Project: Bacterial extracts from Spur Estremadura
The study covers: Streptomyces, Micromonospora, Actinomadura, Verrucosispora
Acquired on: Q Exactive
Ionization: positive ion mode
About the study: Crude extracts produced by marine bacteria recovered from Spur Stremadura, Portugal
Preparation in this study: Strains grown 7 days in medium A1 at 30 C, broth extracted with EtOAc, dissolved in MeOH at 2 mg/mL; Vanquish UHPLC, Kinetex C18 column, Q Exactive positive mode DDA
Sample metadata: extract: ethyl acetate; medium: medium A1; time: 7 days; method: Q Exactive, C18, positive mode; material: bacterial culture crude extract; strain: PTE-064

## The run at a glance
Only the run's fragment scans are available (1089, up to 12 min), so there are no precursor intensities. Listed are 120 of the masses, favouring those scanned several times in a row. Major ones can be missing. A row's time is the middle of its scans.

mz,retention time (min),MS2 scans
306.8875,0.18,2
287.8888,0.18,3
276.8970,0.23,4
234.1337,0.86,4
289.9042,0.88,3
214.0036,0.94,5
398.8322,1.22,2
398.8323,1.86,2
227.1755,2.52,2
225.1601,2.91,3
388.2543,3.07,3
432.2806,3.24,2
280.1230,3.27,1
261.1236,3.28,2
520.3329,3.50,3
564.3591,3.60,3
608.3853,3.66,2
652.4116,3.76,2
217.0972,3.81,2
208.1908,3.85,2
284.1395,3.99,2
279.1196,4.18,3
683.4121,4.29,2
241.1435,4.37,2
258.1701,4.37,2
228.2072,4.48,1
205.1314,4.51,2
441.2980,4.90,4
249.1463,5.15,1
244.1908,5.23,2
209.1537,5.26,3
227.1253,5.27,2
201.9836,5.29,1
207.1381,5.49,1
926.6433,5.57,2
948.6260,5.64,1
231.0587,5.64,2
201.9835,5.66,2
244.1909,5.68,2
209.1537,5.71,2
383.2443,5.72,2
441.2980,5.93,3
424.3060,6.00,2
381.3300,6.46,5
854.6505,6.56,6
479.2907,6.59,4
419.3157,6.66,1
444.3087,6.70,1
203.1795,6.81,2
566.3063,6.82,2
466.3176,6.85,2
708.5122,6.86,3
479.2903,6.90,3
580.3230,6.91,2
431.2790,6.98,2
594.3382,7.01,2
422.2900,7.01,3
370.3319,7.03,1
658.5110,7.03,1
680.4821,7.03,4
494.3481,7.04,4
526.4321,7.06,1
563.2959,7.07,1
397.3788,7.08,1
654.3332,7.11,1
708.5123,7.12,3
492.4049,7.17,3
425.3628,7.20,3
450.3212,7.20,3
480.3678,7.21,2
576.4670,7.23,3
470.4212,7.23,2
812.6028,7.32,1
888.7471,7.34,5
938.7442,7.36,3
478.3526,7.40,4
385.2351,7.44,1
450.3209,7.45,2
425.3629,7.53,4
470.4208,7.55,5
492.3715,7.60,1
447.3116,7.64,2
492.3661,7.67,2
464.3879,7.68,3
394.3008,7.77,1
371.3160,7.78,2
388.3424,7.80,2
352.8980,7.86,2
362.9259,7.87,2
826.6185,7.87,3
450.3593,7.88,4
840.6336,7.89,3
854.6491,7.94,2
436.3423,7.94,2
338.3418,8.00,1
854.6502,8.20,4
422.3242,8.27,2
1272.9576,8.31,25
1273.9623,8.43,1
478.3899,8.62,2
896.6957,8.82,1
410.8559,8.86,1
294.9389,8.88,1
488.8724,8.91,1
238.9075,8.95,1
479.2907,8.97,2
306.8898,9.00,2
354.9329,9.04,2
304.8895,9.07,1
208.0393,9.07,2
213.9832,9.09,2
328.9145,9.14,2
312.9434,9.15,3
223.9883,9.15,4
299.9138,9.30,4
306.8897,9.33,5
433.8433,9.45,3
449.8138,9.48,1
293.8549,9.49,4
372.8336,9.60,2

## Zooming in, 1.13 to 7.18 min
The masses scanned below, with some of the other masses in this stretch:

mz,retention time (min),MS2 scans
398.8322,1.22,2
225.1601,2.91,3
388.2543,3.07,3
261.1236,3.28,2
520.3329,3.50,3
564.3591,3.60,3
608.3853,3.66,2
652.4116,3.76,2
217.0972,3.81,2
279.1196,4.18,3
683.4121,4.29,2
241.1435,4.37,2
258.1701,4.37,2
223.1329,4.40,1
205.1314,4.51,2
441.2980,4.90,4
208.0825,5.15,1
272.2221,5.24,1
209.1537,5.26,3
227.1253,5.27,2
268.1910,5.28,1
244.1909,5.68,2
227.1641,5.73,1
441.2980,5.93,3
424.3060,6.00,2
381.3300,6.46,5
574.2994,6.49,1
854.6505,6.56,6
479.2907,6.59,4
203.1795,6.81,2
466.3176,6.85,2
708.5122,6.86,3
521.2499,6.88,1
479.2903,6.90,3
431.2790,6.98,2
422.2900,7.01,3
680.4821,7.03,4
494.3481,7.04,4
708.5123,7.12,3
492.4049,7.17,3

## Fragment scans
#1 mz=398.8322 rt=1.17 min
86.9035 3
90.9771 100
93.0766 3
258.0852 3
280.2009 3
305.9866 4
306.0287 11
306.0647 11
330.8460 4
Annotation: Likely inorganic or metal-containing ion.

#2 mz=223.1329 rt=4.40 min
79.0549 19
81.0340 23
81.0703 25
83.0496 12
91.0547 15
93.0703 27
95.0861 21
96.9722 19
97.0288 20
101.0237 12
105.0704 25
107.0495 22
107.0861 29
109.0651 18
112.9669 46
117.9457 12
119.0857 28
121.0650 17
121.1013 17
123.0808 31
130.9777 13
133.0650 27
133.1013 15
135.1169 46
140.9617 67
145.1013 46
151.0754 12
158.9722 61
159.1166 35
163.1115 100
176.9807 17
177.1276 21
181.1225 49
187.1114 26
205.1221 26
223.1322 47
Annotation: The ion is C13H19O3+.
Peak assignments: 223.1322 C13H19O3+ (precursor) | 205.1221 C13H17O2+ | 187.1114 C13H15O+ | 181.1225 C11H17O2+ | 177.1276 C12H17O+ | 163.1115 C11H15O+ | 159.1166 C12H15+ | 151.0754 C9H11O2+ | 145.1013 C11H13+ | 135.1169 C10H15+ | 133.1013 C10H13+ | 133.0650 C9H9O+ | 123.0808 C8H11O+ | 121.1013 C9H13+ | 121.0650 C8H9O+ | 119.0857 C9H11+ | 109.0651 C7H9O+ | 107.0861 C8H11+ | 107.0495 C7H7O+ | 105.0704 C8H9+ | 101.0237 C4H5O3+ | 97.0288 C5H5O2+ | 95.0861 C7H11+ | 93.0703 C7H9+ | 91.0547 C7H7+ | 83.0496 C5H7O+ | 81.0703 C6H9+ | 81.0340 C5H5O+ | 79.0549 C6H7+

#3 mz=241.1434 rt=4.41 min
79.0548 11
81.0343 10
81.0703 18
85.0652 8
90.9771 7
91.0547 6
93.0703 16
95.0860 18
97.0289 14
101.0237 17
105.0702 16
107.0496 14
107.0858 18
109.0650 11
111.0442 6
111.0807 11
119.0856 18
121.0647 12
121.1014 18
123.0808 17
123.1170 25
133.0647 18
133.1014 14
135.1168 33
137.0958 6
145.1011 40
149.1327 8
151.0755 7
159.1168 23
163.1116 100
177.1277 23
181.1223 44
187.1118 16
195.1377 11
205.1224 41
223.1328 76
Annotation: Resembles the [M+H]+ spectrum of 12-hydroxyjasmonic acid (O=C(O)CC1CCC(=O)C1CC=CCCO, m/z 227.1278); the precursor differs by +CH2. Likely C13H20O4, observed as [M+H]+. The scaffold is a hypothesis.
Peak assignments: 223.1328 C13H19O3+ | 205.1224 C13H17O2+ | 187.1118 C13H15O+ | 181.1223 C11H17O2+ | 177.1277 C12H17O+ | 163.1116 C11H15O+ | 159.1168 C12H15+ | 149.1327 C11H17+ | 145.1011 C11H13+ | 137.0958 C9H13O+ | 135.1168 C10H15+ | 133.1014 C10H13+ | 123.0808 C8H11O+ | 121.1014 C9H13+ | 121.0647 C8H9O+ | 119.0856 C9H11+ | 111.0807 C7H11O+ | 111.0442 C6H7O2+ | 109.0650 C7H9O+ | 107.0858 C8H11+ | 107.0496 C7H7O+ | 105.0702 C8H9+ | 95.0860 C7H11+ | 93.0703 C7H9+ | 91.0547 C7H7+ | 85.0652 C5H9O+ | 81.0703 C6H9+ | 79.0548 C6H7+

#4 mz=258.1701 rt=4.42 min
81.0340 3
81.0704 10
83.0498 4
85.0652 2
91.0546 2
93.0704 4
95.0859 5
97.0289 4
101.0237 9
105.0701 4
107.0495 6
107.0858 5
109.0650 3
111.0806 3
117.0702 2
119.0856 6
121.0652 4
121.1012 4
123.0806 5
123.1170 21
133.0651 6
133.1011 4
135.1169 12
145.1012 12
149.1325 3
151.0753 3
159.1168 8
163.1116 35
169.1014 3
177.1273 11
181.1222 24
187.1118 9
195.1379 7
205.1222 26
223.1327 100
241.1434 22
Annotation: Elutes with scan 3, and together they fit one molecule, C13H20O4, as [M+H]+ there and [M+NH4]+ here. That would make the ion C13H24NO4+.
Peak assignments: 241.1434 C13H21O4+ | 223.1327 C13H19O3+ | 205.1222 C13H17O2+ | 195.1379 C12H19O2+ | 187.1118 C13H15O+ | 181.1222 C11H17O2+ | 177.1273 C12H17O+ | 163.1116 C11H15O+ | 159.1168 C12H15+ | 145.1012 C11H13+ | 135.1169 C10H15+ | 133.0651 C9H9O+ | 123.1170 C9H15+ | 123.0806 C8H11O+ | 121.1012 C9H13+ | 119.0856 C9H11+ | 107.0858 C8H11+ | 107.0495 C7H7O+ | 105.0701 C8H9+ | 101.0237 C4H5O3+ | 95.0859 C7H11+ | 93.0704 C7H9+ | 81.0704 C6H9+

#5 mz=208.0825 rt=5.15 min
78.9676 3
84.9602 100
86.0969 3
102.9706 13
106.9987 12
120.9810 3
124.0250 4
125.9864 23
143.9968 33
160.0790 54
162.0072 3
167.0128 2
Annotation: Best ion formula, uncertain: C8H18NOS2+. The call may need more than this one scan. Much of the strong signal is not assigned to this ion.

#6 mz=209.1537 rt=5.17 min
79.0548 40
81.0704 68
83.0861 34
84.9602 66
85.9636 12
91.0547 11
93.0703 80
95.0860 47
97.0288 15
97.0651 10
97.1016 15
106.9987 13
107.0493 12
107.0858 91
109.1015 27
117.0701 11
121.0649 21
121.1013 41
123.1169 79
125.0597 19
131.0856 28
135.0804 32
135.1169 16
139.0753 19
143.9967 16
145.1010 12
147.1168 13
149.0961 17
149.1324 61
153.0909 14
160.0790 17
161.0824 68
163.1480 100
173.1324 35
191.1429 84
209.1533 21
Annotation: The ion is C13H21O2+.
Peak assignments: 209.1533 C13H21O2+ (precursor) | 191.1429 C13H19O+ | 173.1324 C13H17+ | 163.1480 C12H19+ | 153.0909 C9H13O2+ | 149.1324 C11H17+ | 149.0961 C10H13O+ | 147.1168 C11H15+ | 145.1010 C11H13+ | 139.0753 C8H11O2+ | 135.1169 C10H15+ | 135.0804 C9H11O+ | 131.0856 C10H11+ | 125.0597 C7H9O2+ | 123.1169 C9H15+ | 121.1013 C9H13+ | 121.0649 C8H9O+ | 109.1015 C8H13+ | 107.0858 C8H11+ | 107.0493 C7H7O+ | 97.1016 C7H13+ | 97.0651 C6H9O+ | 97.0288 C5H5O2+ | 95.0860 C7H11+ | 93.0703 C7H9+ | 91.0547 C7H7+ | 83.0861 C6H11+ | 81.0704 C6H9+ | 79.0548 C6H7+

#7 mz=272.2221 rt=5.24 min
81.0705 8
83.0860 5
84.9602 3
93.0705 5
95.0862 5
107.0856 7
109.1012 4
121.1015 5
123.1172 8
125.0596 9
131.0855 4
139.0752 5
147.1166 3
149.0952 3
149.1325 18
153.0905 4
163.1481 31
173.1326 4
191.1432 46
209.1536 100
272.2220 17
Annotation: Likely formula C15H26O3 ([M+NH4]+, ion C15H30NO3+).
Peak assignments: 272.2220 C15H30NO3+ (precursor) | 209.1536 C13H21O2+ | 191.1432 C13H19O+ | 163.1481 C12H19+ | 149.1325 C11H17+ | 139.0752 C8H11O2+ | 131.0855 C10H11+ | 125.0596 C7H9O2+ | 123.1172 C9H15+ | 121.1015 C9H13+ | 107.0856 C8H11+ | 95.0862 C7H11+ | 93.0705 C7H9+ | 83.0860 C6H11+ | 81.0705 C6H9+

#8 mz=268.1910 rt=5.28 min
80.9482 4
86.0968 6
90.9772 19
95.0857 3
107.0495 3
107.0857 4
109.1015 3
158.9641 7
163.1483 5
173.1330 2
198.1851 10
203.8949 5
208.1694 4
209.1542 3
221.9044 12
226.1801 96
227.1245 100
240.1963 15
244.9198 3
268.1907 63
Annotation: The ion is C15H26NO3+.

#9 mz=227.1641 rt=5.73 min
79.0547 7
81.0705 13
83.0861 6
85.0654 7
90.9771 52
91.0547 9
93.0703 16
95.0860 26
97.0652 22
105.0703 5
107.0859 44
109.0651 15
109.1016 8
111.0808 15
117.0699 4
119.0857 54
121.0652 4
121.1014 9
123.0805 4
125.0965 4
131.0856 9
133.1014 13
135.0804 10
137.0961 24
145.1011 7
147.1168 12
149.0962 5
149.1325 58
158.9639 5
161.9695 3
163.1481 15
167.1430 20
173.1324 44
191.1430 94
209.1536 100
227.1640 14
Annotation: The ion is C13H23O3+.
Peak assignments: 227.1640 C13H23O3+ (precursor) | 209.1536 C13H21O2+ | 191.1430 C13H19O+ | 173.1324 C13H17+ | 167.1430 C11H19O+ | 163.1481 C12H19+ | 149.1325 C11H17+ | 149.0962 C10H13O+ | 147.1168 C11H15+ | 145.1011 C11H13+ | 137.0961 C9H13O+ | 133.1014 C10H13+ | 131.0856 C10H11+ | 121.1014 C9H13+ | 121.0652 C8H9O+ | 119.0857 C9H11+ | 117.0699 C9H9+ | 111.0808 C7H11O+ | 109.1016 C8H13+ | 109.0651 C7H9O+ | 107.0859 C8H11+ | 105.0703 C8H9+ | 97.0652 C6H9O+ | 95.0860 C7H11+ | 93.0703 C7H9+ | 91.0547 C7H7+ | 85.0654 C5H9O+ | 83.0861 C6H11+ | 81.0705 C6H9+ | 79.0547 C6H7+

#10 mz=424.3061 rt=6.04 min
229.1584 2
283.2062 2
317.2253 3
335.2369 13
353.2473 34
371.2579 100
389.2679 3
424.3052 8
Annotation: The ion is C24H42NO5+. Likely class: Steroids and steroid derivatives.
Peak assignments: 424.3052 C24H42NO5+ (precursor) | 371.2579 C24H35O3+ | 353.2473 C24H33O2+ | 335.2369 C24H31O+

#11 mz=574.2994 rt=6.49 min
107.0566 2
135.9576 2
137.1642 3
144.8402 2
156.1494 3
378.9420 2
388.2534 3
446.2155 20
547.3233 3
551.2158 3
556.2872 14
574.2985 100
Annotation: Likely formula C29H45NO9 ([M+Na]+, ion C29H45NNaO9+). This scan alone may not settle the call.
Peak assignments: 574.2985 C29H45NNaO9+ (precursor) | 556.2872 C29H43NNaO8+ | 446.2155 C22H33NNaO7+

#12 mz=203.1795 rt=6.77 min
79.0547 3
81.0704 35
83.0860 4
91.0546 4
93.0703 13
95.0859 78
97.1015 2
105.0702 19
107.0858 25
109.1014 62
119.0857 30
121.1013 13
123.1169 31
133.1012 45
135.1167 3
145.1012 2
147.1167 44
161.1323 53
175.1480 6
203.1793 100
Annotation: The ion is C15H23+.
Peak assignments: 203.1793 C15H23+ (precursor) | 175.1480 C13H19+ | 161.1323 C12H17+ | 147.1167 C11H15+ | 135.1167 C10H15+ | 133.1012 C10H13+ | 123.1169 C9H15+ | 121.1013 C9H13+ | 119.0857 C9H11+ | 109.1014 C8H13+ | 107.0858 C8H11+ | 105.0702 C8H9+ | 95.0859 C7H11+ | 93.0703 C7H9+ | 91.0546 C7H7+ | 83.0860 C6H11+ | 81.0704 C6H9+

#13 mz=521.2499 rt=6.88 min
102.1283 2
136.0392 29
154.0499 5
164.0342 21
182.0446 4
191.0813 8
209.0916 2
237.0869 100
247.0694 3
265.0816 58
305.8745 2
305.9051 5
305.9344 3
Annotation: C26H36N2O9, seen as [M+H]+. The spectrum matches Antimycin A3, CCCCC1C(=O)OC(C)C(NC(=O)c2cccc(NC=O)c2O)C(=O)OC(C)C1OC(=O)CC(C)C (MSI level 2).
Peak assignments: 265.0816 C12H13N2O5+ | 237.0869 C11H13N2O4+ | 209.0916 C10H13N2O3+ | 191.0813 C10H11N2O2+ | 182.0446 C8H8NO4+ | 164.0342 C8H6NO3+ (*C(=O)c1cccc(NC=O)c1O) | 154.0499 C7H8NO3+ | 136.0392 C7H6NO2+ (*c1cccc(NC=O)c1O)

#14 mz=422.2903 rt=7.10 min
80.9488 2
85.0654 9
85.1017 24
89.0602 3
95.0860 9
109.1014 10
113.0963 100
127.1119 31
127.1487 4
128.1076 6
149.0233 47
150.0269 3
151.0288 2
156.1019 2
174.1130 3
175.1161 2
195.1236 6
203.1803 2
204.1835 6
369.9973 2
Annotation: Best ion formula, uncertain: C24H40NO5+. This scan alone may not settle the call.
Peak assignments: 195.1236 C8H19O5+ | 149.0233 C8H5O3+ | 128.1076 C7H14NO+ | 127.1487 C9H19+ | 127.1119 C8H15O+ | 113.0963 C7H13O+ | 109.1014 C8H13+ | 95.0860 C7H11+ | 85.1017 C6H13+ | 85.0654 C5H9O+

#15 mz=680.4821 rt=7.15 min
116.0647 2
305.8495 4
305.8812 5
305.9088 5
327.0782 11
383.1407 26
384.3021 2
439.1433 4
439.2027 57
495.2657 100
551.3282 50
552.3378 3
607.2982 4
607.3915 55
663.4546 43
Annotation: Likely Tris(2,4-di-tert-butylphenyl)phosphate, CC(C)(C)c1ccc(OP(=O)(Oc2ccc(C(C)(C)C)cc2C(C)(C)C)Oc2ccc(C(C)(C)C)cc2C(C)(C)C)c(C(C)(C)C)c1 (C42H63O4P, [M+NH4]+).
Peak assignments: 663.4546 C42H64O4P+ | 607.3915 C38H56O4P+ | 551.3282 C34H48O4P+ | 495.2657 C30H40O4P+ | 439.2027 C26H32O4P+ | 383.1407 C22H24O4P+ | 327.0782 C18H16O4P+
Chance of each structure for C42H63O4P [M+NH4]+: Tris(2,4-di-tert-butylphenyl)phosphate, CC(C)(C)c1ccc(OP(=O)(Oc2ccc(C(C)(C)C)cc2C(C)(C)C)Oc2ccc(C(C)(C)C)cc2C(C)(C)C)c(C(C)(C)C)c1 0.75 | none of these 0.25

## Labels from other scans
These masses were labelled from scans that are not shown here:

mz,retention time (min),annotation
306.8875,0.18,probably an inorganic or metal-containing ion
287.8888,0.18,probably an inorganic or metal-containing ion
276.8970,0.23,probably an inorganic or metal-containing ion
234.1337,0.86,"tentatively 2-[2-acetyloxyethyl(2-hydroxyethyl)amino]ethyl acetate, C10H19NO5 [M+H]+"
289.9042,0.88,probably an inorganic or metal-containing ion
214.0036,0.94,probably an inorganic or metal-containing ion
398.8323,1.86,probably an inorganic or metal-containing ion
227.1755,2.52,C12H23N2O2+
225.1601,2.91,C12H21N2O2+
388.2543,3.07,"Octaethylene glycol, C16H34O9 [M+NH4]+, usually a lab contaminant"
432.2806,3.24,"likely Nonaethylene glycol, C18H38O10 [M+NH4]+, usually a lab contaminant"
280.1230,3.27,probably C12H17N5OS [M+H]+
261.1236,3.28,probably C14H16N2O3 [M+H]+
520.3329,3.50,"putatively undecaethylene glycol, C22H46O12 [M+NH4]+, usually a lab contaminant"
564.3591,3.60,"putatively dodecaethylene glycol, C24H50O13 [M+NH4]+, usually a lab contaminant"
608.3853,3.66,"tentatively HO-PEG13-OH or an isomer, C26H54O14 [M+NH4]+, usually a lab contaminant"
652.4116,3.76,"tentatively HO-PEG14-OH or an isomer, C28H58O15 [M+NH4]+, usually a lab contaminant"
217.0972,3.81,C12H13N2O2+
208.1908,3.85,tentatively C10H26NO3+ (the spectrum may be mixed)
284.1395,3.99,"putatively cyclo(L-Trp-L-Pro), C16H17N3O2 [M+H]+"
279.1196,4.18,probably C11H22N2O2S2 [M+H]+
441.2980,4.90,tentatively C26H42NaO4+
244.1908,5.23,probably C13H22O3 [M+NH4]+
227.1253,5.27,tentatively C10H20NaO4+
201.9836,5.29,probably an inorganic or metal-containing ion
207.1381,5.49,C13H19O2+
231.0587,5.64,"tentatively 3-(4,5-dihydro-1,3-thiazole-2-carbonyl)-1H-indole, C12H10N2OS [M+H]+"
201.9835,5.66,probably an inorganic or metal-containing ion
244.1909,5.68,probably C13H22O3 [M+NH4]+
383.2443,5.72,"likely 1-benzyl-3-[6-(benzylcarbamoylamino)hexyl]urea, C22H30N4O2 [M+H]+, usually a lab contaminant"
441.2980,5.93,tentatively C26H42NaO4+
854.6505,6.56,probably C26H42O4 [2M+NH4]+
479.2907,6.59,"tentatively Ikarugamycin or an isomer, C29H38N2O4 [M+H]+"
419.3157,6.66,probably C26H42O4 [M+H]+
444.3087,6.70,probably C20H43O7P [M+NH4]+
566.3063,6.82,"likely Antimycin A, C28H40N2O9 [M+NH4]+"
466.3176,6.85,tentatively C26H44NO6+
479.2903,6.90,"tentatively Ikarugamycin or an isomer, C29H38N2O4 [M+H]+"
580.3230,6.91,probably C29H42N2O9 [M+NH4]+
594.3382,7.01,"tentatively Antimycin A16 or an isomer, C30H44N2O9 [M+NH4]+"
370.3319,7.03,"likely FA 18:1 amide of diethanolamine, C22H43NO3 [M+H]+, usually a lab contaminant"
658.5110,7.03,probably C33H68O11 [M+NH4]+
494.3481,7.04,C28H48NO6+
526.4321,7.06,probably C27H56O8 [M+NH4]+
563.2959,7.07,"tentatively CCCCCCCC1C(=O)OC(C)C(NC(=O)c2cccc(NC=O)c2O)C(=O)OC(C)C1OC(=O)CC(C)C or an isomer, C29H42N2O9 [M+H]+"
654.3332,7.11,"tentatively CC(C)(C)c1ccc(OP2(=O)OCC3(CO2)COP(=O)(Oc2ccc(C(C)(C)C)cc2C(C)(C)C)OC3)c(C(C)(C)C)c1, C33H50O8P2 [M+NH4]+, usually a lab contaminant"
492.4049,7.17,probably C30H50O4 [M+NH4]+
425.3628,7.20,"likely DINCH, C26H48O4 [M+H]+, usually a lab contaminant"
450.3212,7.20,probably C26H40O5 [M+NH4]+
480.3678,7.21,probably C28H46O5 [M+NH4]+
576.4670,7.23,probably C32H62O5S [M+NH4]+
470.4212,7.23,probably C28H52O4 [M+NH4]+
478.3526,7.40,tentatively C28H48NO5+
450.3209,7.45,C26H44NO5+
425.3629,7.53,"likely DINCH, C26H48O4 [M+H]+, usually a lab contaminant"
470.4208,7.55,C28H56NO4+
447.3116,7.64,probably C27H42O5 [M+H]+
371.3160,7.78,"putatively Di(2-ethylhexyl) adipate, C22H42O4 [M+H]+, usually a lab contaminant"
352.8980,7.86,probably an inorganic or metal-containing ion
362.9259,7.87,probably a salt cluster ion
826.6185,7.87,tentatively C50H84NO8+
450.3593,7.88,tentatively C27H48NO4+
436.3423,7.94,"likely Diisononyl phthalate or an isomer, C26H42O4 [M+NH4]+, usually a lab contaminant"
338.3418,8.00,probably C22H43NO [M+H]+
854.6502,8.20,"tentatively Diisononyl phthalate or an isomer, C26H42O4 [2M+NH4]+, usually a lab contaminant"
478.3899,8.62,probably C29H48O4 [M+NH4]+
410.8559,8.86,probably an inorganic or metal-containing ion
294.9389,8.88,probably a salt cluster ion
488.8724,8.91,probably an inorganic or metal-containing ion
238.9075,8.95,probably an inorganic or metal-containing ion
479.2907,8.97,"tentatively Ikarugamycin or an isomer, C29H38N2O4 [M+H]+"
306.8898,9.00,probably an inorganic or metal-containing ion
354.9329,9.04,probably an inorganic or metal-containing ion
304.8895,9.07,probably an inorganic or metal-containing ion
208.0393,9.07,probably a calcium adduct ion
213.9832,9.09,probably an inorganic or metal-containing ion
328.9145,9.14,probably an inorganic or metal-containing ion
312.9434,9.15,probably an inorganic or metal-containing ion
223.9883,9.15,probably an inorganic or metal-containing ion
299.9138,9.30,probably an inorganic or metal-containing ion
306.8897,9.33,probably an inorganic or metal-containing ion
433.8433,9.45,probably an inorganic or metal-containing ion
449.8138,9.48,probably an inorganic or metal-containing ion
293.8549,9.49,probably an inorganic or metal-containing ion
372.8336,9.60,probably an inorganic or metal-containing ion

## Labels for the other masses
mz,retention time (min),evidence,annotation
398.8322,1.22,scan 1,probably an inorganic or metal-containing ion
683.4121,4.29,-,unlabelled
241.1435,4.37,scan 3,probably C13H20O4 [M+H]+
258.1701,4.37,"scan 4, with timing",probably [M+NH4]+ of the molecule that gives 241.1435 (C13H20O4)
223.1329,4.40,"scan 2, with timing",probably [M+H-H2O]+ of the molecule that gives 241.1435 (C13H20O4)
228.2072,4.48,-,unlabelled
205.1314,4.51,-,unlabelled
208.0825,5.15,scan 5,tentatively C8H18NOS2+ (the spectrum may be mixed)
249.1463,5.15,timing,probably [M+Na]+ of the molecule that gives 244.1908 (C13H22O3)
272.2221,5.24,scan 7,probably C15H26O3 [M+NH4]+
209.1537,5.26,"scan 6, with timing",probably [M+H-H2O]+ of the molecule that gives 244.1908 (C13H22O3)
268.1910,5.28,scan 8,probably C15H26NO3+
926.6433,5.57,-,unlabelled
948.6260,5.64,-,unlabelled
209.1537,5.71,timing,probably [M+H-H2O]+ of the molecule that gives 244.1909 (C13H22O3)
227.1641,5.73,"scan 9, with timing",probably [M+H]+ of the molecule that gives 244.1909 (C13H22O3)
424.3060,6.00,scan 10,C24H42NO5+
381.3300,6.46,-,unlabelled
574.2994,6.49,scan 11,probably C29H45NO9 [M+Na]+
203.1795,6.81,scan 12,C15H23+
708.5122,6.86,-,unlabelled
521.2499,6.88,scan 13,"putatively Antimycin A3, C26H36N2O9 [M+H]+"
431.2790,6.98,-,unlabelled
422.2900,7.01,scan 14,tentatively C24H40NO5+
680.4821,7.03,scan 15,"likely Tris(2,4-di-tert-butylphenyl)phosphate, C42H63O4P [M+NH4]+, usually a lab contaminant"
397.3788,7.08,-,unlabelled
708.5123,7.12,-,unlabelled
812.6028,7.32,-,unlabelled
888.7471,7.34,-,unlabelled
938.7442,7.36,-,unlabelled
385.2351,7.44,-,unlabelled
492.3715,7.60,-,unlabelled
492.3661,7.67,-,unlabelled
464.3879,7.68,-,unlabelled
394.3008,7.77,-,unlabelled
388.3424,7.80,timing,"probably [M+NH4]+ of the molecule that gives 371.3160 (putatively Di(2-ethylhexyl) adipate), usually a lab contaminant"
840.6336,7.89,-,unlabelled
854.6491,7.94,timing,"probably [2M+NH4]+ of the molecule that gives 436.3423 (likely Diisononyl phthalate or an isomer), usually a lab contaminant"
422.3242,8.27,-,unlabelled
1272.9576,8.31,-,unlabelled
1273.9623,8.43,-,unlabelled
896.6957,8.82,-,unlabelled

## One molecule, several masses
- At 4.37 min, 3 masses probably come from one molecule, C13H20O4: 241.1435 [M+H]+, 258.1701 [M+NH4]+ and 223.1329 [M+H-H2O]+.
- At 5.23 min, 3 masses probably come from one molecule, C13H22O3: 244.1908 [M+NH4]+, 249.1463 [M+Na]+ and 209.1537 [M+H-H2O]+.
- At 5.68 min, 3 masses probably come from one molecule, C13H22O3: 244.1909 [M+NH4]+, 227.1641 [M+H]+ and 209.1537 [M+H-H2O]+.
- At 7.78 min, 2 masses probably come from one molecule, putatively Di(2-ethylhexyl) adipate (C22H42O4), usually a lab contaminant: 371.3160 [M+H]+ and 388.3424 [M+NH4]+.
- At 7.94 min, 2 masses probably come from one molecule, likely Diisononyl phthalate or an isomer (C26H42O4), usually a lab contaminant: 436.3423 [M+NH4]+ and 854.6491 [2M+NH4]+.